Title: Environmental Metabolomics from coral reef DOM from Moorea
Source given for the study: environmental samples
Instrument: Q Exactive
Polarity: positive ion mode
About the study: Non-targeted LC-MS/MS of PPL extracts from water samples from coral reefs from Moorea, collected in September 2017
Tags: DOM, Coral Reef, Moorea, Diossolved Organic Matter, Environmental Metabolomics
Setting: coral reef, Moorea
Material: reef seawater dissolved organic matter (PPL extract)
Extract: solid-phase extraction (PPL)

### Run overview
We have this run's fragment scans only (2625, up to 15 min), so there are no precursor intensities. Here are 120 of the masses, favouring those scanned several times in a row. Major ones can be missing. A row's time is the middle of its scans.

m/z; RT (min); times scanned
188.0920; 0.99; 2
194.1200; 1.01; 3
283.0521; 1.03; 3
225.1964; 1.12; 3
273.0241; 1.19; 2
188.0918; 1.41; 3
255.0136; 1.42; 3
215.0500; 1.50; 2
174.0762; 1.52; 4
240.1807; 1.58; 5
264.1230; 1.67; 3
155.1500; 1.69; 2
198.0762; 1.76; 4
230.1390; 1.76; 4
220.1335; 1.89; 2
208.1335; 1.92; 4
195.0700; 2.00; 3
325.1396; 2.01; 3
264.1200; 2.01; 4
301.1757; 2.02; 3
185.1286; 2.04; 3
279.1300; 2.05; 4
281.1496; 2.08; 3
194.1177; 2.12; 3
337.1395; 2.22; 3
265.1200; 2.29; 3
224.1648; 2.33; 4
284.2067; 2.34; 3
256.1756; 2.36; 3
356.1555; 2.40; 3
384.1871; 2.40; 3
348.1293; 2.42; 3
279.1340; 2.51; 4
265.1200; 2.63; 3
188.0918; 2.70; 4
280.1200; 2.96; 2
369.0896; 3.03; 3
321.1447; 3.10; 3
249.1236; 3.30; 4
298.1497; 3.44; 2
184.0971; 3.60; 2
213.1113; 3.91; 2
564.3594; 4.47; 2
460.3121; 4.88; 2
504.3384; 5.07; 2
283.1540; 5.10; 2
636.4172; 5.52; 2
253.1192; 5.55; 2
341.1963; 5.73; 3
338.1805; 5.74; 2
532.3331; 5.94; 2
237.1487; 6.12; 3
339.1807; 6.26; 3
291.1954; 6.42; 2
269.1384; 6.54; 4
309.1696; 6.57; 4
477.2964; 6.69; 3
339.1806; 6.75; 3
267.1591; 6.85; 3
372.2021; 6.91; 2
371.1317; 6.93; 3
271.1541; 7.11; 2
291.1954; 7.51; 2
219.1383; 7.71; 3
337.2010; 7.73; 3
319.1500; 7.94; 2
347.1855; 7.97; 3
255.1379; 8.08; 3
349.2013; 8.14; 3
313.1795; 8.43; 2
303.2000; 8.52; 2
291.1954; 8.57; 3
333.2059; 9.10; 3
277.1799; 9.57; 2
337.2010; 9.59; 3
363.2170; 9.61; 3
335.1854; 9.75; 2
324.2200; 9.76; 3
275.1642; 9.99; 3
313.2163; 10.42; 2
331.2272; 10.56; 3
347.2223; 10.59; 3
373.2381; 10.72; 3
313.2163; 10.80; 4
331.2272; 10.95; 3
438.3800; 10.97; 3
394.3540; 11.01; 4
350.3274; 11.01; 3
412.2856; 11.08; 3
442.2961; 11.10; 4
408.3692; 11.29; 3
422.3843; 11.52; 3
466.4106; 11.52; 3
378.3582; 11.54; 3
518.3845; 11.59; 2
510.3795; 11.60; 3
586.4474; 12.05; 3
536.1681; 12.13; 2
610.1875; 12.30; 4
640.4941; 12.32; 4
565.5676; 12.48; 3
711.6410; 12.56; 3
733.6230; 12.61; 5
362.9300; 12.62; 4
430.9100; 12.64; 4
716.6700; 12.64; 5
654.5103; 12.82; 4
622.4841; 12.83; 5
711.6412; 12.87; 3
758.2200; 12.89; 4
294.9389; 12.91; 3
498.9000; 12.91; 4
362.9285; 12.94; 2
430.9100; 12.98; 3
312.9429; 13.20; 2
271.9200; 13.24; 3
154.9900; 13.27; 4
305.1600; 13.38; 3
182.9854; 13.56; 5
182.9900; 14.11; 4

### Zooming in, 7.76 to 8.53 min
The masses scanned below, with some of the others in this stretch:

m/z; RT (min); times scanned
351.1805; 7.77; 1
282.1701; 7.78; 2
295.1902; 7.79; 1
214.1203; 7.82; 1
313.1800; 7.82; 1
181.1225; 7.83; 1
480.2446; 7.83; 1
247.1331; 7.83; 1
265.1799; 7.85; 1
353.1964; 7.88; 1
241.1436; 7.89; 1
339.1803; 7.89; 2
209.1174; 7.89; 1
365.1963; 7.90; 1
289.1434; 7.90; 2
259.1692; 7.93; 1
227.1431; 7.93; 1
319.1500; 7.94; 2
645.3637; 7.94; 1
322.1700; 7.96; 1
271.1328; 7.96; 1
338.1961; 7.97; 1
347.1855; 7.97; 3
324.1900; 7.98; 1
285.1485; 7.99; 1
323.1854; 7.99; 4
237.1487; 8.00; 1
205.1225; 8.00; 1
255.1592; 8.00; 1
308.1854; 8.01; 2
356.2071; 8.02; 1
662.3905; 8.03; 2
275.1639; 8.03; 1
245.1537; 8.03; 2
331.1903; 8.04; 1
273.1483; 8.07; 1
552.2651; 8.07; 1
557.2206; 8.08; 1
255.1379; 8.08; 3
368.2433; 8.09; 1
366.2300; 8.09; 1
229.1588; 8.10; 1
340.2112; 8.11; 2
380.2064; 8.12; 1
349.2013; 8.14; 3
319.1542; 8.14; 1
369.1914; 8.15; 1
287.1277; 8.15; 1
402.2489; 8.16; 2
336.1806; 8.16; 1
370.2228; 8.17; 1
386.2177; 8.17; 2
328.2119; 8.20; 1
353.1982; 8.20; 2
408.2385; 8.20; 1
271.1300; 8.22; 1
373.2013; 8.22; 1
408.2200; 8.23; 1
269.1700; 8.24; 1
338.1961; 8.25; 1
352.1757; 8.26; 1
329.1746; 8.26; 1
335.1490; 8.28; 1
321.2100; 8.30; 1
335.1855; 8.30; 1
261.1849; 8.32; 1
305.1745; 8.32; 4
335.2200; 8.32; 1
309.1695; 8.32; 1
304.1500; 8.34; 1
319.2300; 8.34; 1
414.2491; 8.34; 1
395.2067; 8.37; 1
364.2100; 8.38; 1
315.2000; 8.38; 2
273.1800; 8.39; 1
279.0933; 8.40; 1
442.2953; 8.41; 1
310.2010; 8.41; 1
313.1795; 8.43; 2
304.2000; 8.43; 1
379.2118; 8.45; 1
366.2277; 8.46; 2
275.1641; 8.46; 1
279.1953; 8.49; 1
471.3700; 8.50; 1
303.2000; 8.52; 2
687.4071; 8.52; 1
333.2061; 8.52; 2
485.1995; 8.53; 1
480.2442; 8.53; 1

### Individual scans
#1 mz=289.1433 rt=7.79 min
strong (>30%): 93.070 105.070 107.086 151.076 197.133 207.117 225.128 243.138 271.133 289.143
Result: Composition C17H21O4+; not identified further. Estimated probability 1.00.
Peaks: 289.143 C17H21O4+ precursor; 271.133 C17H19O3+ (H2O lost); 243.138 C16H19O2+ (CH2O2 lost); 225.128 C16H17O+ (CH2O2 + H2O lost); 207.117 C16H15+; 197.133 C15H17+ (C2H4O4 lost); 151.076 C9H11O2+; 107.086 C8H11+; 105.070 C8H9+; 93.070 C7H9+

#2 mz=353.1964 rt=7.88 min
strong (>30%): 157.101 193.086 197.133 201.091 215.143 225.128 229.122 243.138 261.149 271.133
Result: Composition C19H29O6+; not identified further. Estimated probability 1.00.
Peaks: 271.133 C17H19O3+; 261.149 C16H21O3+ (C3H8O3 lost); 243.138 C16H19O2+; 225.128 C16H17O+; 215.143 C15H19O+; 193.086 C11H13O3+; 157.101 C12H13+

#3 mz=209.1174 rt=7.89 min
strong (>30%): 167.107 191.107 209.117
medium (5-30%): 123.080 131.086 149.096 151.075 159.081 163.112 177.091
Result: Composition C12H17O3+; not identified further. Estimated probability 1.00.
Peaks: 209.117 C12H17O3+ precursor; 191.107 C12H15O2+ (H2O lost); 177.091 C11H13O2+ (CH4O lost); 167.107 C10H15O2+ (C2H2O lost); 163.112 C11H15O+ (CH2O2 lost); 159.081 C11H11O+; 151.075 C9H11O2+ (C3H6O lost); 149.096 C10H13O+ (C2H4O2 lost); 123.080 C8H11O+ (C4H6O2 lost)

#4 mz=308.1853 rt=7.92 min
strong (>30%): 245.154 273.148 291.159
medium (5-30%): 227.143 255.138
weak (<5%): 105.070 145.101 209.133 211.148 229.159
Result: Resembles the [M+NH4]+ spectrum of Psilostachyin B (C=C1C(=O)OC2C1CCC(C)=C1CCC(=O)OC12C, m/z 280.1543); the precursor differs by +C2H4. That gives C17H22O4 ([M+NH4]+). Treat the relationship as a lead only.
Peaks: 291.159 C17H23O4+ (NH3 lost); 273.148 C17H21O3+ (H2O + NH3 lost); 255.138 C17H19O2+ (2 H2O + NH3 lost); 245.154 C16H21O2+ (CH5NO2 lost); 229.159 C16H21O+ (CH5NO3 lost); 227.143 C16H19O+; 105.070 C8H9+

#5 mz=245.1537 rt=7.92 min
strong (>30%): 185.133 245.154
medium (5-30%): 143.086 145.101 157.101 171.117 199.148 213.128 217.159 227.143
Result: Composition C16H21O2+; not identified further. Estimated probability 1.00.
Peaks: 245.154 C16H21O2+ precursor; 227.143 C16H19O+ (H2O lost); 217.159 C15H21O+ (CO lost); 213.128 C15H17O+ (CH4O lost); 199.148 C15H19+ (CH2O2 lost); 185.133 C14H17+ (C2H4O2 lost); 171.117 C13H15+ (C3H6O2 lost); 157.101 C12H13+ (C4H8O2 lost); 143.086 C11H11+

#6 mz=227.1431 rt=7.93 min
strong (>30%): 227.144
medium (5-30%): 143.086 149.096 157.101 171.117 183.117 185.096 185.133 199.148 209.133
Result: Composition C16H19O+; not identified further. Estimated probability 1.00.
Peaks: 227.144 C16H19O+ precursor; 209.133 C16H17+ (H2O lost); 199.148 C15H19+ (CO lost); 185.133 C14H17+ (C2H2O lost); 185.096 C13H13O+ (C3H6 lost); 183.117 C14H15+ (C2H4O lost); 171.117 C13H15+ (C3H4O lost); 157.101 C12H13+ (C4H6O lost); 149.096 C10H13O+ (C6H6 lost); 143.086 C11H11+ (C5H8O lost)

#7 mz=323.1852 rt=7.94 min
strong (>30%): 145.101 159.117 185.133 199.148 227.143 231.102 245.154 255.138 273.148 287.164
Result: Level 3: related to the [M+H]+ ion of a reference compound, COC(=O)C1=CC(O)C23OC1CC2(C)CCC(C(C)C)O3, with +C2H2 (+26.0157 Da). Likely C18H26O5, observed as [M+H]+. Treat the relationship as a lead only.
Peaks: 287.164 C18H23O3+ (2 H2O lost); 273.148 C17H21O3+; 255.138 C17H19O2+; 245.154 C16H21O2+ (C2H6O3 lost); 227.143 C16H19O+; 199.148 C15H19+; 185.133 C14H17+; 159.117 C12H15+

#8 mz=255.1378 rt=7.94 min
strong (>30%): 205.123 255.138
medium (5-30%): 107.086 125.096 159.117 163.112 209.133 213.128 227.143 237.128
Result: Composition C17H19O2+; not identified further. Estimated probability 1.00.
Peaks: 255.138 C17H19O2+ precursor; 237.128 C17H17O+ (H2O lost); 227.143 C16H19O+ (CO lost); 213.128 C15H17O+ (C2H2O lost); 209.133 C16H17+ (CH2O2 lost); 205.123 C13H17O2+ (C4H2 lost); 163.112 C11H15O+ (C6H4O lost); 159.117 C12H15+ (C5H4O2 lost); 125.096 C8H13O+; 107.086 C8H11+

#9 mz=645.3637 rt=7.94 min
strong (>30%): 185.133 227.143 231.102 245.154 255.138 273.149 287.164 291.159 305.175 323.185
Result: Composition C36H53O10+; not identified further. Estimated probability 0.99.
Peaks: 323.185 C18H27O5+; 305.175 C18H25O4+; 291.159 C17H23O4+; 287.164 C18H23O3+; 273.149 C17H21O3+; 255.138 C17H19O2+; 245.154 C16H21O2+; 231.102 C14H15O3+; 227.143 C16H19O+; 185.133 C14H17+

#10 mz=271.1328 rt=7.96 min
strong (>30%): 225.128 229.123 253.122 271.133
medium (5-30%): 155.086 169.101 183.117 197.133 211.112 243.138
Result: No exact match. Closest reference: Psilostachyin B, C=C1C(=O)OC2C1CCC(C)=C1CCC(=O)OC12C ([M+H-H2O]+ 245.1172), shifted by +26.0157 (+C2H2). That gives C17H19O3+. The link is tentative.
Peaks: 271.133 C17H19O3+ precursor; 253.122 C17H17O2+ (H2O lost); 243.138 C16H19O2+ (CO lost); 229.123 C15H17O2+ (C2H2O lost); 225.128 C16H17O+ (CH2O2 lost); 211.112 C15H15O+ (C2H4O2 lost); 197.133 C15H17+ (C2H2O3 lost); 183.117 C14H15+ (C3H4O3 lost); 169.101 C13H13+; 155.086 C12H11+

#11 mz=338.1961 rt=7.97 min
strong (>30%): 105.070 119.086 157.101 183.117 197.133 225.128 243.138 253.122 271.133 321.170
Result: Likely formula C18H24O5 ([M+NH4]+, ion C18H28NO5+). Estimated probability 1.00.
Peaks: 321.170 C18H25O5+ (NH3 lost); 271.133 C17H19O3+; 253.122 C17H17O2+; 243.138 C16H19O2+; 225.128 C16H17O+; 197.133 C15H17+; 183.117 C14H15+; 157.101 C12H13+; 119.086 C9H11+; 105.070 C8H9+

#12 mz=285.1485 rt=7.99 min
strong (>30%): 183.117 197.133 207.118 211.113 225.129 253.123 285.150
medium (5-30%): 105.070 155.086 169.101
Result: Appears at about the same time as scan 11, and together they fit one molecule, C18H24O5, as [M+NH4]+ there and [M+H-2H2O]+ here. The ion is then C18H21O3+.
Peaks: 285.150 C18H21O3+ precursor; 253.123 C17H17O2+ (CH4O lost); 225.129 C16H17O+ (C2H4O2 lost); 211.113 C15H15O+ (C3H6O2 lost); 207.118 C16H15+ (C2H6O3 lost); 197.133 C15H17+ (C3H4O3 lost); 183.117 C14H15+; 169.101 C13H13+; 155.086 C12H11+; 105.070 C8H9+

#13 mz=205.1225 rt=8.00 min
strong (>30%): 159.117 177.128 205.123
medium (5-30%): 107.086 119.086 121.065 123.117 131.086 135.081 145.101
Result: Composition C13H17O2+; not identified further. Estimated probability 1.00.
Peaks: 205.123 C13H17O2+ precursor; 177.128 C12H17O+ (CO lost); 159.117 C12H15+ (CH2O2 lost); 135.081 C9H11O+ (C4H6O lost); 123.117 C9H15+ (C4H2O2 lost); 121.065 C8H9O+ (C5H8O lost); 119.086 C9H11+ (C4H6O2 lost); 107.086 C8H11+ (C5H6O2 lost)

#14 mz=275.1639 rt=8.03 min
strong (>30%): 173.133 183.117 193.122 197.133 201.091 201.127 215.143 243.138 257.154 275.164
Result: Composition C17H23O3+; not identified further. Estimated probability 1.00.
Peaks: 275.164 C17H23O3+ precursor; 257.154 C17H21O2+ (H2O lost); 243.138 C16H19O2+ (CH4O lost); 215.143 C15H19O+ (C2H4O2 lost); 201.127 C14H17O+ (C3H6O2 lost); 201.091 C13H13O2+ (C4H10O lost); 197.133 C15H17+ (C2H6O3 lost); 193.122 C12H17O2+ (C5H6O lost); 183.117 C14H15+ (C3H8O3 lost); 173.133 C13H17+

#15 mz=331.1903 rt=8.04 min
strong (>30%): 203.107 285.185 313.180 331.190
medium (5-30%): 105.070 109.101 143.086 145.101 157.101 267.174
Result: Composition C20H27O4+; not identified further. Estimated probability 0.99.
Peaks: 331.190 C20H27O4+ precursor; 313.180 C20H25O3+ (H2O lost); 285.185 C19H25O2+ (CH2O2 lost); 267.174 C19H23O+ (CH2O2 + H2O lost); 203.107 C13H15O2+; 157.101 C12H13+; 143.086 C11H11+; 109.101 C8H13+; 105.070 C8H9+

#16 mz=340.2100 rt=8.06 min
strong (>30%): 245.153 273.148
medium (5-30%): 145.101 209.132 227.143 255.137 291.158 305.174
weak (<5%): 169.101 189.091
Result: Neutral losses: H2O + NH3 to 305.174. Formula: undetermined. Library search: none.

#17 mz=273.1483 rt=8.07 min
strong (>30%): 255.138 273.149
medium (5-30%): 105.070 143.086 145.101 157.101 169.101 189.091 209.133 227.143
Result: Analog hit: parthenolide | C=C1C(=O)OC2C1CCC(C)=CCCC1(C)OC21 | [M+H-H2O]+ | delta +42.0106 | +C2H2O. Ion formula C17H21O3+. The formula is firmer than the structure.
Peaks: 273.149 C17H21O3+ precursor; 255.138 C17H19O2+ (H2O lost); 227.143 C16H19O+ (CH2O2 lost); 189.091 C12H13O2+ (C5H8O lost); 169.101 C13H13+; 157.101 C12H13+; 143.086 C11H11+; 105.070 C8H9+

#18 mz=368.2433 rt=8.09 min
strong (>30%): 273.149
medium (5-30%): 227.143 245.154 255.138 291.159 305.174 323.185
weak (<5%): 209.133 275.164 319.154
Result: Likely formula C20H30O5 ([M+NH4]+, ion C20H34NO5+). Estimated probability 0.94.
Peaks: 323.185 C18H27O5+ (C2H7N lost); 305.174 C18H25O4+; 291.159 C17H23O4+; 275.164 C17H23O3+; 273.149 C17H21O3+; 255.138 C17H19O2+

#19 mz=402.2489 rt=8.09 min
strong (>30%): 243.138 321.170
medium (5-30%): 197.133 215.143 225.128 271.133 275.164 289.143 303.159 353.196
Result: Likely formula C20H32O7 ([M+NH4]+, ion C20H36NO7+). Estimated probability 0.96.
Peaks: 353.196 C19H29O6+; 321.170 C18H25O5+; 303.159 C18H23O4+; 289.143 C17H21O4+; 275.164 C17H23O3+; 271.133 C17H19O3+; 215.143 C15H19O+; 197.133 C15H17+

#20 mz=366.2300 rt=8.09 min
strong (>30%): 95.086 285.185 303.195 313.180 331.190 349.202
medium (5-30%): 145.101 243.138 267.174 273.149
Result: By mass alone: 95.086 C7H11+. Formula: undetermined. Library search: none.

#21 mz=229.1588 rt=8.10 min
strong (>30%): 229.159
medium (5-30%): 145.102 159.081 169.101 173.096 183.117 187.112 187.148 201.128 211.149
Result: Composition C16H21O+; not identified further. Estimated probability 1.00.
Peaks: 229.159 C16H21O+ precursor; 211.149 C16H19+ (H2O lost); 201.128 C14H17O+ (C2H4 lost); 187.148 C14H19+ (C2H2O lost); 187.112 C13H15O+ (C3H6 lost); 183.117 C14H15+ (C2H6O lost); 173.096 C12H13O+ (C4H8 lost); 169.101 C13H13+ (C3H8O lost); 159.081 C11H11O+ (C5H10 lost)

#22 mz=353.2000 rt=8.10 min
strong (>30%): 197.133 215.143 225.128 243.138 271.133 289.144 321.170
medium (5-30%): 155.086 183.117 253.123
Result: By mass alone: 155.086 C12H11+. Formula: undetermined. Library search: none.

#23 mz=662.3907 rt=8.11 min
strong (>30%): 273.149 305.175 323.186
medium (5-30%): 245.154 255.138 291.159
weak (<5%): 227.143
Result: Best ion formula, uncertain: C36H56NO10+. Estimated probability 0.55.
Peaks: 323.186 C18H27O5+; 305.175 C18H25O4+; 291.159 C17H23O4+; 273.149 C17H21O3+; 255.138 C17H19O2+; 245.154 C16H21O2+; 227.143 C16H19O+

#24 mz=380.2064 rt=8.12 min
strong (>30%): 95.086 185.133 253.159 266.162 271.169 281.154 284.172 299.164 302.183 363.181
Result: Likely formula C20H26O6 ([M+NH4]+, ion C20H30NO6+). Estimated probability 0.96.
Peaks: 363.181 C20H27O6+ (NH3 lost); 299.164 C19H23O3+; 281.154 C19H21O2+; 271.169 C18H23O2+; 253.159 C18H21O+; 185.133 C14H17+; 95.086 C7H11+

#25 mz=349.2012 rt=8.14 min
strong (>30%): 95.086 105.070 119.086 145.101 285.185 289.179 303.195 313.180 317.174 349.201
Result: Composition C20H29O5+; not identified further. Estimated probability 1.00.
Peaks: 349.201 C20H29O5+ precursor; 317.174 C19H25O4+ (CH4O lost); 313.180 C20H25O3+ (2 H2O lost); 303.195 C19H27O3+ (CH2O2 lost); 289.179 C18H25O3+ (C2H4O2 lost); 285.185 C19H25O2+ (CH2O2 + H2O lost); 119.086 C9H11+; 105.070 C8H9+; 95.086 C7H11+

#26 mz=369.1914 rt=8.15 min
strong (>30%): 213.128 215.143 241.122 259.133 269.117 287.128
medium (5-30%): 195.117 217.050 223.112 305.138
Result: Likely formula C19H28O7 ([M+H]+, ion C19H29O7+). Estimated probability 0.98.
Peaks: 305.138 C17H21O5+; 287.128 C17H19O4+; 269.117 C17H17O3+; 259.133 C16H19O3+; 241.122 C16H17O2+; 223.112 C16H15O+; 215.143 C15H19O+; 195.117 C15H15+

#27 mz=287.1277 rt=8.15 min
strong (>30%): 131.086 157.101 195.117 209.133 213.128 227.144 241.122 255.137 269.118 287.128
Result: Composition C17H19O4+; not identified further. Estimated probability 0.99.
Peaks: 287.128 C17H19O4+ precursor; 269.118 C17H17O3+ (H2O lost); 241.122 C16H17O2+ (CH2O2 lost); 213.128 C15H17O+ (C2H2O3 lost); 209.133 C16H17+ (CH2O4 lost); 195.117 C15H15+ (C2H4O4 lost); 157.101 C12H13+

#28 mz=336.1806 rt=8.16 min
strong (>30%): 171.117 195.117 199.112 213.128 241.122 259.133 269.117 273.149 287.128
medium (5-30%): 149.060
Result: Composition C18H26NO5+; not identified further. Estimated probability 1.00.
Peaks: 287.128 C17H19O4+; 273.149 C17H21O3+ (CH5NO2 lost); 269.117 C17H17O3+; 259.133 C16H19O3+ (C2H7NO2 lost); 241.122 C16H17O2+; 213.128 C15H17O+; 199.112 C14H15O+; 195.117 C15H15+; 171.117 C13H15+; 149.060 C9H9O2+

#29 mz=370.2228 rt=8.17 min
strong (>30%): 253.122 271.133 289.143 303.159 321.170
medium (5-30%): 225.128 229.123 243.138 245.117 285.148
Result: Likely formula C19H28O6 ([M+NH4]+, ion C19H32NO6+). Estimated probability 0.97.
Peaks: 321.170 C18H25O5+; 303.159 C18H23O4+; 289.143 C17H21O4+; 285.148 C18H21O3+; 271.133 C17H19O3+; 253.122 C17H17O2+; 243.138 C16H19O2+; 225.128 C16H17O+

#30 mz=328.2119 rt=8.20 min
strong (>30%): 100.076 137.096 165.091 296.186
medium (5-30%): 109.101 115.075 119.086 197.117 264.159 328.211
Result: Composition C17H30NO5+; not identified further. Estimated probability 0.97.
Peaks: 328.211 C17H30NO5+ precursor; 296.186 C16H26NO4+ (CH4O lost); 264.159 C15H22NO3+; 197.117 C11H17O3+; 165.091 C10H13O2+; 137.096 C9H13O+; 119.086 C9H11+; 115.075 C6H11O2+; 109.101 C8H13+; 100.076 C5H10NO+

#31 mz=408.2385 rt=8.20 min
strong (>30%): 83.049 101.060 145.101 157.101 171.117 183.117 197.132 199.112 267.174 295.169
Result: Composition C22H34NO6+; not identified further. Estimated probability 1.00.
Peaks: 295.169 C20H23O2+; 267.174 C19H23O+; 199.112 C14H15O+; 197.132 C15H17+; 183.117 C14H15+; 171.117 C13H15+; 157.101 C12H13+; 101.060 C5H9O2+; 83.049 C5H7O+

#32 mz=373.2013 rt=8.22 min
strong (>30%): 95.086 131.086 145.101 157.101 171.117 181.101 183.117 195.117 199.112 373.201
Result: Composition C22H29O5+; not identified further. Estimated probability 1.00.
Peaks: 373.201 C22H29O5+ precursor; 199.112 C14H15O+; 195.117 C15H15+; 183.117 C14H15+; 181.101 C14H13+; 171.117 C13H15+; 157.101 C12H13+; 95.086 C7H11+

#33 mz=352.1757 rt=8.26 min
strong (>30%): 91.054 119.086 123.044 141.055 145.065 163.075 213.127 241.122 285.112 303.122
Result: Likely formula C18H22O6 ([M+NH4]+, ion C18H26NO6+). Estimated probability 0.99.
Peaks: 303.122 C17H19O5+; 285.112 C17H17O4+; 241.122 C16H17O2+; 213.127 C15H17O+; 163.075 C10H11O2+; 145.065 C10H9O+; 141.055 C7H9O3+; 123.044 C7H7O2+; 119.086 C9H11+; 91.054 C7H7+

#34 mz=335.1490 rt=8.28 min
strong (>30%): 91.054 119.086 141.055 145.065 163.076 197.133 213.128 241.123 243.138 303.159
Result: Elutes with scan 33, and together they fit one molecule, C18H22O6, as [M+NH4]+ there and [M+H]+ here. That would make the ion C18H23O6+.
Peaks: 243.138 C16H19O2+ (C2H4O4 lost); 241.123 C16H17O2+ (C2H6O4 lost); 213.128 C15H17O+; 197.133 C15H17+; 163.076 C10H11O2+; 145.065 C10H9O+; 141.055 C7H9O3+; 119.086 C9H11+; 91.054 C7H7+

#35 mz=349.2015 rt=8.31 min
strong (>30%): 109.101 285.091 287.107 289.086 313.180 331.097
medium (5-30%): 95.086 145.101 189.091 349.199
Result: Likely formula C20H28O5 ([M+H]+, ion C20H29O5+). Estimated probability 0.82.
Peaks: 349.199 C20H29O5+ precursor; 313.180 C20H25O3+ (2 H2O lost); 189.091 C12H13O2+; 109.101 C8H13+; 95.086 C7H11+

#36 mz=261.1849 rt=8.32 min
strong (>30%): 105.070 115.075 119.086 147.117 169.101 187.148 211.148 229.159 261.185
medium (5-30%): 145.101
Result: Composition C17H25O2+; not identified further. Estimated probability 1.00.
Peaks: 261.185 C17H25O2+ precursor; 229.159 C16H21O+ (CH4O lost); 211.148 C16H19+; 187.148 C14H19+ (C3H6O2 lost); 147.117 C11H15+; 119.086 C9H11+; 115.075 C6H11O2+; 105.070 C8H9+

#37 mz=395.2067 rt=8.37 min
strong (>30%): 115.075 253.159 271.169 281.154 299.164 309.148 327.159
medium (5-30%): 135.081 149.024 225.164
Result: Likely formula C21H30O7 ([M+H]+, ion C21H31O7+). Estimated probability 0.98.
Peaks: 327.159 C20H23O4+; 309.148 C20H21O3+; 299.164 C19H23O3+; 281.154 C19H21O2+; 271.169 C18H23O2+; 253.159 C18H21O+; 225.164 C17H21+; 149.024 C8H5O3+; 135.081 C9H11O+; 115.075 C6H11O2+

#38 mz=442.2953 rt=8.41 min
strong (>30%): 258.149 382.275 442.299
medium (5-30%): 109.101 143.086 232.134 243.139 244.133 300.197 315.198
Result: Neutral losses: C2H4O2 to 382.275. Formula candidates: C27H40NO4+ 0.80. Top candidate: [M+H]+ of C27H39NO4. If C27H40NO4+: fragments: 382.275 C25H36NO2+, 300.197 C19H26NO2+, 258.149 C16H20NO2+, 244.133 C15H18NO2+, 243.139 C16H19O2+, 232.134 C14H18NO2+, 143.086 C11H11+, 109.101 C8H13+. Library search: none.

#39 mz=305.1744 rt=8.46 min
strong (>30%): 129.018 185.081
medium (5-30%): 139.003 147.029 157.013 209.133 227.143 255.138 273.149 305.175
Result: Best ion formula, uncertain: C18H25O4+. A better scan would help confirm this. Estimated probability 0.86.
Peaks: 305.175 C18H25O4+ precursor; 273.149 C17H21O3+ (CH4O lost); 255.138 C17H19O2+; 227.143 C16H19O+ (C2H6O3 lost); 209.133 C16H17+; 185.081 C9H13O4+; 129.018 C5H5O4+

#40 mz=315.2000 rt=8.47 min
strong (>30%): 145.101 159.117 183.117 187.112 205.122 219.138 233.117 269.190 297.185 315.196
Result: Formula: undetermined. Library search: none.

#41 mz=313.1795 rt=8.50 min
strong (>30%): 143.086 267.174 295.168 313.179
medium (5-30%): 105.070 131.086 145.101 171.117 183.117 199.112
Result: Composition C20H25O3+; not identified further. May be an in-source fragment. Estimated probability 1.00.
Peaks: 313.179 C20H25O3+ precursor; 267.174 C19H23O+ (CH2O2 lost); 199.112 C14H15O+; 183.117 C14H15+; 171.117 C13H15+; 143.086 C11H11+; 105.070 C8H9+

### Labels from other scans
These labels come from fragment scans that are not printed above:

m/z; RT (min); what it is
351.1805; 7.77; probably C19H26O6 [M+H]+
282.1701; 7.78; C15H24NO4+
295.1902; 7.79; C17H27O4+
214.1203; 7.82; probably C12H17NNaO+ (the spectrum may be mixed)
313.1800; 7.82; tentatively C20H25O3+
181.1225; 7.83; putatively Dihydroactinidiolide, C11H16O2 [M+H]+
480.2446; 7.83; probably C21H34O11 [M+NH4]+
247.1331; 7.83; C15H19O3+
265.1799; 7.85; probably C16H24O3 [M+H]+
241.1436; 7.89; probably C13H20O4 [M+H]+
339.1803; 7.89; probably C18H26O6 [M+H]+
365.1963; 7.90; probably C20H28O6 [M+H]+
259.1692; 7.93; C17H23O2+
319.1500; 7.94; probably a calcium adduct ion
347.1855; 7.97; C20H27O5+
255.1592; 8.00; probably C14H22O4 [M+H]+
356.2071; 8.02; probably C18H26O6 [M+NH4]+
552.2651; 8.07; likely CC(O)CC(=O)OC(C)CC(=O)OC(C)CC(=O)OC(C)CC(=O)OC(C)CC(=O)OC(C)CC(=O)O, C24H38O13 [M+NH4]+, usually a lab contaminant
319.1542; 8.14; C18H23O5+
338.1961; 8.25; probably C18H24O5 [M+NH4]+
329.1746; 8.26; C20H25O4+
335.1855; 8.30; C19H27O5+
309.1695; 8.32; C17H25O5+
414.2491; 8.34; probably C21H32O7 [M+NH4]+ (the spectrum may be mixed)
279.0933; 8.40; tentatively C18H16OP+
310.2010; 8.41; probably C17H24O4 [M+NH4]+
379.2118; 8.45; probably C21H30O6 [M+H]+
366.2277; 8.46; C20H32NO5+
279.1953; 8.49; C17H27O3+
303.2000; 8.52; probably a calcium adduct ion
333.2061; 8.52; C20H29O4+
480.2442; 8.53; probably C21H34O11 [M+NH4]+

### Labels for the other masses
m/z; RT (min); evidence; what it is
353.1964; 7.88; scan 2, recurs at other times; C19H29O6+ (perhaps background, or a peak's tail)
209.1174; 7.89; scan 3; C12H17O3+
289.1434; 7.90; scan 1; C17H21O4+
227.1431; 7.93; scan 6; C16H19O+
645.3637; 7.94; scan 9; C36H53O10+
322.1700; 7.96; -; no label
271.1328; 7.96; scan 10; C17H19O3+
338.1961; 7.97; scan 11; probably C18H24O5 [M+NH4]+
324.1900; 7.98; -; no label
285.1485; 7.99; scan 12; probably C18H21O3+
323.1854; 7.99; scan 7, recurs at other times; probably C18H26O5 [M+H]+ (perhaps background, or a peak's tail)
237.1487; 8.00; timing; probably [M+H-H2O]+ of the molecule that gives 255.1592 (C14H22O4)
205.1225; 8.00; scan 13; C13H17O2+
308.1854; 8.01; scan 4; probably C17H22O4 [M+NH4]+
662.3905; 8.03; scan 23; tentatively C36H56NO10+
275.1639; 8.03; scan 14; C17H23O3+
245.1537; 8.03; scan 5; C16H21O2+
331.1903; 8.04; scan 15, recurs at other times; C20H27O4+ (perhaps background, or a peak's tail)
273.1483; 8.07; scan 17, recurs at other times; C17H21O3+ (perhaps background, or a peak's tail)
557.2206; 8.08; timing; probably [M+Na]+ of the molecule that gives 552.2651 (C24H38O13), usually a lab contaminant
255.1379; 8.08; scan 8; C17H19O2+
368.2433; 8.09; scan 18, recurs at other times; probably C20H30O5 [M+NH4]+ (perhaps background, or a peak's tail)
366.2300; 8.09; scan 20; no label
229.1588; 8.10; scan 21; C16H21O+
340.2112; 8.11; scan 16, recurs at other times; no label (perhaps background, or a peak's tail)
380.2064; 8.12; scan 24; probably C20H26O6 [M+NH4]+
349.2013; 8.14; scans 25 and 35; probably C20H28O5 [M+H]+
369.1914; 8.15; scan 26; probably C19H28O7 [M+H]+
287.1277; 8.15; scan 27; C17H19O4+
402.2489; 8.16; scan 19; probably C20H32O7 [M+NH4]+
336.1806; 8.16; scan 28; C18H26NO5+
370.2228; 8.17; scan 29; probably C19H28O6 [M+NH4]+
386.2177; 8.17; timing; probably [M+NH4]+ of the molecule that gives 369.1914 (C19H28O7)
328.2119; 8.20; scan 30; C17H30NO5+
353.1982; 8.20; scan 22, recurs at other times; no label (perhaps background, or a peak's tail)
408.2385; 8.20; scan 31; C22H34NO6+
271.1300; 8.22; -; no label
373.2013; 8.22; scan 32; C22H29O5+
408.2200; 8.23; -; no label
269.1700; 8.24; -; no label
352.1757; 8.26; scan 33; probably C18H22O6 [M+NH4]+
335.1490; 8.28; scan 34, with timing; probably [M+H]+ of the molecule that gives 352.1757 (C18H22O6)
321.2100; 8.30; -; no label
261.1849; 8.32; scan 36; C17H25O2+
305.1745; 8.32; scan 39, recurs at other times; tentatively C18H25O4+ (perhaps background, or a peak's tail)
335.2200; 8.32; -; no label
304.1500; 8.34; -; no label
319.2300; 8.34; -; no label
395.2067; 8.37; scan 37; probably C21H30O7 [M+H]+
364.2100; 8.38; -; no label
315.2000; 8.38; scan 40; no label
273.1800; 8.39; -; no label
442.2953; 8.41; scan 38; no label
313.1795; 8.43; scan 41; C20H25O3+
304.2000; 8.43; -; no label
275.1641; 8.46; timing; probably [M+H-H2O]+ of the molecule that gives 310.2010 (C17H24O4)
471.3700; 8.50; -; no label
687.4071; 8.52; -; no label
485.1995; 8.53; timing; probably [M+Na]+ of the molecule that gives 480.2442 (C21H34O11)

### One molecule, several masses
- At 8.00 min, 2 masses probably come from one molecule, C14H22O4: 255.1592 [M+H]+ and 237.1487 [M+H-H2O]+.
- At 8.07 min, 2 masses probably come from one molecule, likely CC(O)CC(=O)OC(C)CC(=O)OC(C)CC(=O)OC(C)CC(=O)OC(C)CC(=O)OC(C)CC(=O)O (C24H38O13), usually a lab contaminant: 552.2651 [M+NH4]+ and 557.2206 [M+Na]+.
- At 8.15 min, 2 masses probably come from one molecule, C19H28O7: 369.1914 [M+H]+ and 386.2177 [M+NH4]+.
- At 8.26 min, 2 masses probably come from one molecule, C18H22O6: 352.1757 [M+NH4]+ and 335.1490 [M+H]+.
- At 8.41 min, 2 masses probably come from one molecule, C17H24O4: 310.2010 [M+NH4]+ and 275.1641 [M+H-H2O]+.
- At 8.53 min, 2 masses probably come from one molecule, C21H34O11: 480.2442 [M+NH4]+ and 485.1995 [M+Na]+.